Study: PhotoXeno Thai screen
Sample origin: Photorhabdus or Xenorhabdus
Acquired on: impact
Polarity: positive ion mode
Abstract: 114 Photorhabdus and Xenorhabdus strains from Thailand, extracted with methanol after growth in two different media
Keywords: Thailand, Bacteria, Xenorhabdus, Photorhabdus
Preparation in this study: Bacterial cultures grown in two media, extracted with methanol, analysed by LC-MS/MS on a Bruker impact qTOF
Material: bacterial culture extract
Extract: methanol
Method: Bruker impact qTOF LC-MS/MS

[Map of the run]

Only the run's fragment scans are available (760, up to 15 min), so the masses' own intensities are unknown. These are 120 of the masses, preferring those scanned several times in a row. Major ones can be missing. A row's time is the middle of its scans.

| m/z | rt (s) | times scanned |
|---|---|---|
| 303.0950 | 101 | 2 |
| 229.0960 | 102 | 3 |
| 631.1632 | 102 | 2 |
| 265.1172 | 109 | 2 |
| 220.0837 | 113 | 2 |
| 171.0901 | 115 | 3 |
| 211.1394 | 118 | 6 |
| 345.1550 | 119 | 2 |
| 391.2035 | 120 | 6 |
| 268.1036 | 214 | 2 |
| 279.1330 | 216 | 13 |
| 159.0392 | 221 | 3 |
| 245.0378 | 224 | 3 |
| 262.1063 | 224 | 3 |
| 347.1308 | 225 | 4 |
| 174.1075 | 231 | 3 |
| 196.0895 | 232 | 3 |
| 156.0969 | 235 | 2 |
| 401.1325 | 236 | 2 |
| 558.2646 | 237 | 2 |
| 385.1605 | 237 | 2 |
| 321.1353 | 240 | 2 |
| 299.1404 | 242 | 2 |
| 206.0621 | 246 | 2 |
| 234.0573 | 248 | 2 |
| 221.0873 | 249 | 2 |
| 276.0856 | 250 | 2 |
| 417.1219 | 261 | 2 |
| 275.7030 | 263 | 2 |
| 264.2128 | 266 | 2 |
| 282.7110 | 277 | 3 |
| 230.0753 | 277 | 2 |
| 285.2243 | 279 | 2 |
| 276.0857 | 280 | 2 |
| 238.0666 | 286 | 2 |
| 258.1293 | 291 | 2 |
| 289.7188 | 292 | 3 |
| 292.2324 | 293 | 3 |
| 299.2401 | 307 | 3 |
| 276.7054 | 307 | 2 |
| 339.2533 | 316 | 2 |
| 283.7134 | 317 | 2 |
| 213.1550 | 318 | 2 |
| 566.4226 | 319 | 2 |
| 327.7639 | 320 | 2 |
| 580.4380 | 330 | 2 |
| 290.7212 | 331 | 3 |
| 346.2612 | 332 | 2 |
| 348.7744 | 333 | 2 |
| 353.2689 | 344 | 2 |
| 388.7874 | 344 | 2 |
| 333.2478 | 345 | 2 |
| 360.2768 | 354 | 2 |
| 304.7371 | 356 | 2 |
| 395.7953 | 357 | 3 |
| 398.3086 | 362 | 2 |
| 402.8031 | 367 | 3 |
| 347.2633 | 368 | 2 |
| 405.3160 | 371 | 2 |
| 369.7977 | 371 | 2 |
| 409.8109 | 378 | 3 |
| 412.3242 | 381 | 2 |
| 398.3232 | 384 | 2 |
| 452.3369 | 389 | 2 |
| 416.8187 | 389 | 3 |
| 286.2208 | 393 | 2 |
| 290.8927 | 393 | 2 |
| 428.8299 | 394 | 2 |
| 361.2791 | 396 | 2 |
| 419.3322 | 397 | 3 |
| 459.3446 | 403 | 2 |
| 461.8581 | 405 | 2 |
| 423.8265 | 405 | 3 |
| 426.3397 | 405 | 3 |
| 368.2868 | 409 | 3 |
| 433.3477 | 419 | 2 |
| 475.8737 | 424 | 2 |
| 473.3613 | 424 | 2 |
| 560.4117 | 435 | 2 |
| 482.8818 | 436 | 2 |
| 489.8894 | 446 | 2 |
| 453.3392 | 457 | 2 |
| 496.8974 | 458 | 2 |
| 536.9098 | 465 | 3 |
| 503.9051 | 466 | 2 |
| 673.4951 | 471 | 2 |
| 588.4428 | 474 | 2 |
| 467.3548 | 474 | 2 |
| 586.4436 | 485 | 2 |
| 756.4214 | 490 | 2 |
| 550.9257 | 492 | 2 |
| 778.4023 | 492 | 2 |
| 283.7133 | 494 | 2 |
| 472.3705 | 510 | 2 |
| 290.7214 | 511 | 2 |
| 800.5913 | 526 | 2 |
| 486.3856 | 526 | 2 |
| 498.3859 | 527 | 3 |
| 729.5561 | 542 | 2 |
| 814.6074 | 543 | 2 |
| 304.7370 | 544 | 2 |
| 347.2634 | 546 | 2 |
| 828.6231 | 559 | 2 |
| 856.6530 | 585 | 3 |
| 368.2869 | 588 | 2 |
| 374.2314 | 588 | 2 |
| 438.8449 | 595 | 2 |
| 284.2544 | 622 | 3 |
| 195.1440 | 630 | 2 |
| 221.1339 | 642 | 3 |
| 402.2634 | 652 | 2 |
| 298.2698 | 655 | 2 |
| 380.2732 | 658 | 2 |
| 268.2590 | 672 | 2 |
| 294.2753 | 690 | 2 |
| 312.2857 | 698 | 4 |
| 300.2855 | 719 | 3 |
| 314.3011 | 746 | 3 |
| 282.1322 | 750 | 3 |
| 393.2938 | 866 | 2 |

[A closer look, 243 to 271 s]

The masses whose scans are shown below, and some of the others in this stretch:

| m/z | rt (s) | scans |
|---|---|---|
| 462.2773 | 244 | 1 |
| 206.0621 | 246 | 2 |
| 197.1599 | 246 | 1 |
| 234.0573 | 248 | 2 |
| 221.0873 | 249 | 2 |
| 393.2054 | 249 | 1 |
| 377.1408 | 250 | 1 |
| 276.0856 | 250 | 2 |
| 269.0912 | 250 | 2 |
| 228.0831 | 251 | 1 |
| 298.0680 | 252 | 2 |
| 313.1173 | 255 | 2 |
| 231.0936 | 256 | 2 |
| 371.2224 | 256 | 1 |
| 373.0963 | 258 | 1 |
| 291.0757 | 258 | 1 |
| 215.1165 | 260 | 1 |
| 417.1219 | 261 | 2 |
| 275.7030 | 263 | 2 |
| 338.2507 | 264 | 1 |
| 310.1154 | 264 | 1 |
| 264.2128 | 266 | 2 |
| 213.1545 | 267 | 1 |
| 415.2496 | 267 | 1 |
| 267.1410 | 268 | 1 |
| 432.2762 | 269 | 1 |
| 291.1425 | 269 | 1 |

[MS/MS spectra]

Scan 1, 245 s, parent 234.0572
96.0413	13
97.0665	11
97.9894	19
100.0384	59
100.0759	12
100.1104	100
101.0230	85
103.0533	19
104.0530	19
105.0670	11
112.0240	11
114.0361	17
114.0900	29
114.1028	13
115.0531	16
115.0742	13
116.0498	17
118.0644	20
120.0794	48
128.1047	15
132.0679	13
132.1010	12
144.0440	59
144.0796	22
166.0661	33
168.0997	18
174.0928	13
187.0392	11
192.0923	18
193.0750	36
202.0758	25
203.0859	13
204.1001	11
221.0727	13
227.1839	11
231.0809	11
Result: Unknown.

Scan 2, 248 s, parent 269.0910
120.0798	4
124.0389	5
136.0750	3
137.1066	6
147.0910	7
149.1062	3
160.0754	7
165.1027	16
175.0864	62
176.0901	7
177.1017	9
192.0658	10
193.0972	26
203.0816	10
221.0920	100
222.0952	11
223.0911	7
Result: Ranked ion formulas (unconfirmed): C15H13N2O3+ 0.63. Assuming C15H13N2O3+: assigned product ions: 203.0816 C11H11N2O2+, 192.0658 C10H10NO3+, 160.0754 C10H10NO+, 124.0389 C6H6NO2+.

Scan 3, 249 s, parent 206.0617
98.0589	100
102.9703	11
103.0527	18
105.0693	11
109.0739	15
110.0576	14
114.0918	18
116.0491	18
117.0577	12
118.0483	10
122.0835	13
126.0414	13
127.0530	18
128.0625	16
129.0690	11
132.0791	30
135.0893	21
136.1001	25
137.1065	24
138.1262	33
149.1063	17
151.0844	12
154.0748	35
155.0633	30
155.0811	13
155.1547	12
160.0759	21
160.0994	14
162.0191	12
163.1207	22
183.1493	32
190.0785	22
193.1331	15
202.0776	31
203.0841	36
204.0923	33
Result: Unassigned.

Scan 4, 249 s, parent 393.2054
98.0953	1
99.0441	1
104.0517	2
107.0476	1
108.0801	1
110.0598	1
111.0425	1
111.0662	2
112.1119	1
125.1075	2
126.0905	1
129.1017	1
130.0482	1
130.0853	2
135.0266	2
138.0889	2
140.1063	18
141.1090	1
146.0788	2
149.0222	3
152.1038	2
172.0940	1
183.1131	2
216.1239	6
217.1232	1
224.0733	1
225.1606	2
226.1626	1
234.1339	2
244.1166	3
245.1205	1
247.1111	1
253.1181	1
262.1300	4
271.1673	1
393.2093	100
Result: Small ions: 146.0788 C6H12NO3+, 125.1075 C7H13N2+, 112.1119 C7H14N+, 98.0953 C6H12N+.

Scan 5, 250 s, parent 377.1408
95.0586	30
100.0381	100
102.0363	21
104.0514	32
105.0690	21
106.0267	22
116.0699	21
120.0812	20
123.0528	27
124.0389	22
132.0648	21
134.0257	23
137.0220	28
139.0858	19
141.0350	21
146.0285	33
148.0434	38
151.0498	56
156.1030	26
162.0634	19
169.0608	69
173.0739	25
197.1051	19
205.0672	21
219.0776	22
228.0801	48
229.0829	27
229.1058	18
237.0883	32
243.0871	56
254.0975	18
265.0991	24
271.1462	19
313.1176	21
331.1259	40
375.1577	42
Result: Tentatively Riboflavin, Cc1cc2nc3c(=O)[nH]c(=O)nc-3n(CC(O)C(O)C(O)CO)c2cc1C (C17H20N4O6, [M+H]+). A better scan would help confirm this.
Chance of each structure for C17H20N4O6 [M+H]+:
Riboflavin, Cc1cc2nc3c(=O)[nH]c(=O)nc-3n(CC(O)C(O)C(O)CO)c2cc1C, p=51%
Cc1ccc2c(nc3c(=O)[nH]c(=O)nc-3n2CC(O)C(O)C(O)CO)c1C, p=7%
none of these, p=42%
Peaks:
197.1051 C13H13N2+
169.0608 C7H9N2O3+
151.0498 C7H7N2O2+
139.0858 C7H11N2O+
137.0220 C7H5O3+
132.0648 C5H10NO3+
124.0389 C6H6NO2+
123.0528 C6H7N2O+
120.0812 C8H10N+
116.0699 C5H10NO2+
105.0690 C8H9+
100.0381 C4H6NO2+
95.0586 C5H7N2+

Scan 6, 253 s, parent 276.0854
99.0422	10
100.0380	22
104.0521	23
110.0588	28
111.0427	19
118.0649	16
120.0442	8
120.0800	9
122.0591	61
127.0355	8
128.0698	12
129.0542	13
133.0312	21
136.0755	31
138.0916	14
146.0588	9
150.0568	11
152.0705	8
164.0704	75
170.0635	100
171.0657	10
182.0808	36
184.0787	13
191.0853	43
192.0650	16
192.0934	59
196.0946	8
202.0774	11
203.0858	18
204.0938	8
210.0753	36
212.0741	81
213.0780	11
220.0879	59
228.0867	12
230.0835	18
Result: Ranked ion formulas (unconfirmed): C11H18NO5S+ 0.10.

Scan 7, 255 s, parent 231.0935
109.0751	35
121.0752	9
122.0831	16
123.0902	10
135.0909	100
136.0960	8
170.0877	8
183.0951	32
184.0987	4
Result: Tentative composition C13H15N2S+.
Peaks:
135.0909 C8H11N2+ loss of C5H4S
123.0902 C7H11N2+
121.0752 C7H9N2+
109.0751 C6H9N2+

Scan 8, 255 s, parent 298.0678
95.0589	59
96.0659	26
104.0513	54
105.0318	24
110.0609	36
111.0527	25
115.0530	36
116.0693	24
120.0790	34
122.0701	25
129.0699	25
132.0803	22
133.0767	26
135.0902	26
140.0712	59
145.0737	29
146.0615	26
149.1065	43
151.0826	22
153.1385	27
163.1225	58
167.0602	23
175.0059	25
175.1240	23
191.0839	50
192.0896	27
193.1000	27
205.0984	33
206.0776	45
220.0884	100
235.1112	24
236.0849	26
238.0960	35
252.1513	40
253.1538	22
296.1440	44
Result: Small ions: 116.0693 C5H10NO2+.

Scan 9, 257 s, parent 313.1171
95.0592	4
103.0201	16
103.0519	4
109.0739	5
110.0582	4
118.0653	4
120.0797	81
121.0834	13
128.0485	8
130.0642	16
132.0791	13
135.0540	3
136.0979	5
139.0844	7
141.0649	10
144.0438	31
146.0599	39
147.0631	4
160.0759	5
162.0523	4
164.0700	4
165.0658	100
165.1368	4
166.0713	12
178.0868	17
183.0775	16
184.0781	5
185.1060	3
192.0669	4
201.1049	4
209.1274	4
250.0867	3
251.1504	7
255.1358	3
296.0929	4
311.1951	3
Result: Ranked ion formulas (unconfirmed): C17H17N2O4+ 0.81; C14H21N2O4S+ 0.16. Top candidate: [M+H]+ of C17H16N2O4. Assuming C17H17N2O4+: assigned ions: 178.0868 C10H12NO2+, 165.0658 C8H9N2O2+, 164.0700 C9H10NO2+, 160.0759 C10H10NO+, 146.0599 C9H8NO+, 144.0438 C9H6NO+, 141.0649 C6H9N2O2+, 139.0844 C7H11N2O+, 132.0791 C9H10N+, 130.0642 C9H8N+, 128.0485 C9H6N+, 120.0797 C8H10N+, 118.0653 C8H8N+, 109.0739 C6H9N2+, 103.0519 C8H7+.

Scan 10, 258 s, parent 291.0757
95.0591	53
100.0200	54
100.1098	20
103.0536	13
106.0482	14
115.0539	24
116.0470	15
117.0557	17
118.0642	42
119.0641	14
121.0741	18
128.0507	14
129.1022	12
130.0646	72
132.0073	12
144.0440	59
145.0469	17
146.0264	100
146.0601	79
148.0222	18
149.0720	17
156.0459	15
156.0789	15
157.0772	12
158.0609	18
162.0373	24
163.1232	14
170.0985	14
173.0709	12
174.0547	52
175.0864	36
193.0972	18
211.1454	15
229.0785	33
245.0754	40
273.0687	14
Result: Losses from the precursor: H3PO4 to 193.0972. Small ions: 106.0482 C3H8NO3+, 100.1098 C6H14N+. Ranked ion formulas (unconfirmed): C14H15N2O3S+ 0.20.

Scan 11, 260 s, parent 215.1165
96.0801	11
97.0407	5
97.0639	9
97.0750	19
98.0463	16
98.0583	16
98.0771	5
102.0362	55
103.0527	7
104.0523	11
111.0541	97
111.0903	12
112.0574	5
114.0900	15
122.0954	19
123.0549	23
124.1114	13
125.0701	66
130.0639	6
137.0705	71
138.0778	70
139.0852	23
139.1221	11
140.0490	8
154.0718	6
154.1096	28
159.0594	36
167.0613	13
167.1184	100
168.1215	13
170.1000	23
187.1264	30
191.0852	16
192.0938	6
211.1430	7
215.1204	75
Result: Losses from the precursor: C6H6 to 137.0705. Ranked ion formulas (unconfirmed): C13H15N2O+ 0.70. Top candidate: [M+H]+ of C13H14N2O. Assuming C13H15N2O+: peaks explained: 167.0613 C11H7N2+, 140.0490 C10H6N+, 139.0852 C7H11N2O+, 137.0705 C7H9N2O+, 130.0639 C9H8N+, 125.0701 C6H9N2O+, 123.0549 C6H7N2O+, 122.0954 C8H12N+, 111.0903 C6H11N2+, 111.0541 C5H7N2O+, 103.0527 C8H7+, 98.0583 C5H8NO+, 97.0750 C5H9N2+, 97.0639 C6H9O+, 97.0407 C4H5N2O+, 96.0801 C6H10N+.

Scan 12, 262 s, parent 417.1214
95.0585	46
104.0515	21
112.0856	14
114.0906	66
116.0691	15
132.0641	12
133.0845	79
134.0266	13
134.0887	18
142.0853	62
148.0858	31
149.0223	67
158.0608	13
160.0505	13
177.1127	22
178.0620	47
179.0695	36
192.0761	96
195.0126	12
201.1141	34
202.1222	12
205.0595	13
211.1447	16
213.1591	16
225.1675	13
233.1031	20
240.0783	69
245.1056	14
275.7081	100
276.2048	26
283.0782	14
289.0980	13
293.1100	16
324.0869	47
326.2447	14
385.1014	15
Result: Small ions: 132.0641 C5H10NO3+, 116.0691 C5H10NO2+.

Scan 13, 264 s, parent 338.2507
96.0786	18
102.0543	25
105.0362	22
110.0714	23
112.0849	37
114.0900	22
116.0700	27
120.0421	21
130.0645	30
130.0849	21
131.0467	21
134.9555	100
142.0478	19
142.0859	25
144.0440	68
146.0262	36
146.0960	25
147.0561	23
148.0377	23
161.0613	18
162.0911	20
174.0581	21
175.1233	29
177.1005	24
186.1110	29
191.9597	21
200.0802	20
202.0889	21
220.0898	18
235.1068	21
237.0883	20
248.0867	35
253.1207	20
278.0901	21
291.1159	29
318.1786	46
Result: Small ions: 116.0700 C5H10NO2+, 102.0543 C4H8NO2+.

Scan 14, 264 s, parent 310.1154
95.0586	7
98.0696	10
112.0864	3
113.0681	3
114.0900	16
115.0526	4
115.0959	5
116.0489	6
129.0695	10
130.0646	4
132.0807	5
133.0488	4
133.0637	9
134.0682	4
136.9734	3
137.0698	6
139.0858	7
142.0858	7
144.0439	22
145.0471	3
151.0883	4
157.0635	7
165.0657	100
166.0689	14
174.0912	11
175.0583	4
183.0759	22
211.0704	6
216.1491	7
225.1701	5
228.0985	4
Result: Ranked ion formulas (unconfirmed): C17H16N3O3+ 0.35.

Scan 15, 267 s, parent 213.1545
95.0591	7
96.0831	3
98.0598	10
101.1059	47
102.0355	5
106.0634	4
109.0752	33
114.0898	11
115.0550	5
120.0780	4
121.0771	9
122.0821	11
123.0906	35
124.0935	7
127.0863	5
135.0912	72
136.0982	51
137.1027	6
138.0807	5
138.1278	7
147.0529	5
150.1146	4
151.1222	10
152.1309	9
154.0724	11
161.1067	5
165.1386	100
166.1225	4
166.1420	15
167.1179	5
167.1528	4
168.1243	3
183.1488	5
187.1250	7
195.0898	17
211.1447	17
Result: Small ions: 138.1278 C9H16N+, 101.1059 C5H13N2+.

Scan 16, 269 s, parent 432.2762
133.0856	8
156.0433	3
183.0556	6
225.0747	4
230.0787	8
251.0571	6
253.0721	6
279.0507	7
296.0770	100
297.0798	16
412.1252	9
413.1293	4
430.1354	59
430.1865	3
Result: Tentative composition C18H42NO10+. Much of the strong signal is not assigned to this ion.

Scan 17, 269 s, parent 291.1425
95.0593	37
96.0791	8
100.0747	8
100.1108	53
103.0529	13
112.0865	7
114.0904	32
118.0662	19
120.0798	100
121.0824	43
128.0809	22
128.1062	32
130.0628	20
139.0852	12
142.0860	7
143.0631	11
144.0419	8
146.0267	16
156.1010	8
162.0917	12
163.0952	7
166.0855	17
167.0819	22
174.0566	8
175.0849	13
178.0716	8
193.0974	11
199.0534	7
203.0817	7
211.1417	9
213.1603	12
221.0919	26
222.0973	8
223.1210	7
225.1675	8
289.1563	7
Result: Small ions: 100.1108 C6H14N+. Ranked ion formulas (unconfirmed): C14H19N4O3+ 0.24.

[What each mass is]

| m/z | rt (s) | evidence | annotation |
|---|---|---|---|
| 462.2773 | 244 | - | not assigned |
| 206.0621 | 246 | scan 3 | not assigned |
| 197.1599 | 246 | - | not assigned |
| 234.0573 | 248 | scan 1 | not assigned |
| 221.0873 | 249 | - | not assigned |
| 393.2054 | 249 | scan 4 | not assigned |
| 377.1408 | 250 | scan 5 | tentatively Riboflavin, C17H20N4O6 [M+H]+ |
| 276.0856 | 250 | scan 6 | not assigned |
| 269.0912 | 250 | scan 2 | not assigned |
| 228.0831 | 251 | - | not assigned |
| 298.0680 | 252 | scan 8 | not assigned |
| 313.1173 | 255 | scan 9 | not assigned |
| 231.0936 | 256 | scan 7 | tentatively C13H15N2S+ |
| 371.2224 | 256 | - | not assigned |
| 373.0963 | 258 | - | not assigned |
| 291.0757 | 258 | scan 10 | not assigned |
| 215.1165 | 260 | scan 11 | not assigned |
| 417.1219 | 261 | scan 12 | not assigned |
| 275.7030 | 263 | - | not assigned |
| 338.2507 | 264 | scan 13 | not assigned |
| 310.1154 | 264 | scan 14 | not assigned |
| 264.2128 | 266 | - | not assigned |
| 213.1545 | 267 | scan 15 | not assigned |
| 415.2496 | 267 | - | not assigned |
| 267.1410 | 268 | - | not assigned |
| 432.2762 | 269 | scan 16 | tentatively C18H42NO10+ (the spectrum may be mixed) |
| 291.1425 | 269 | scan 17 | not assigned |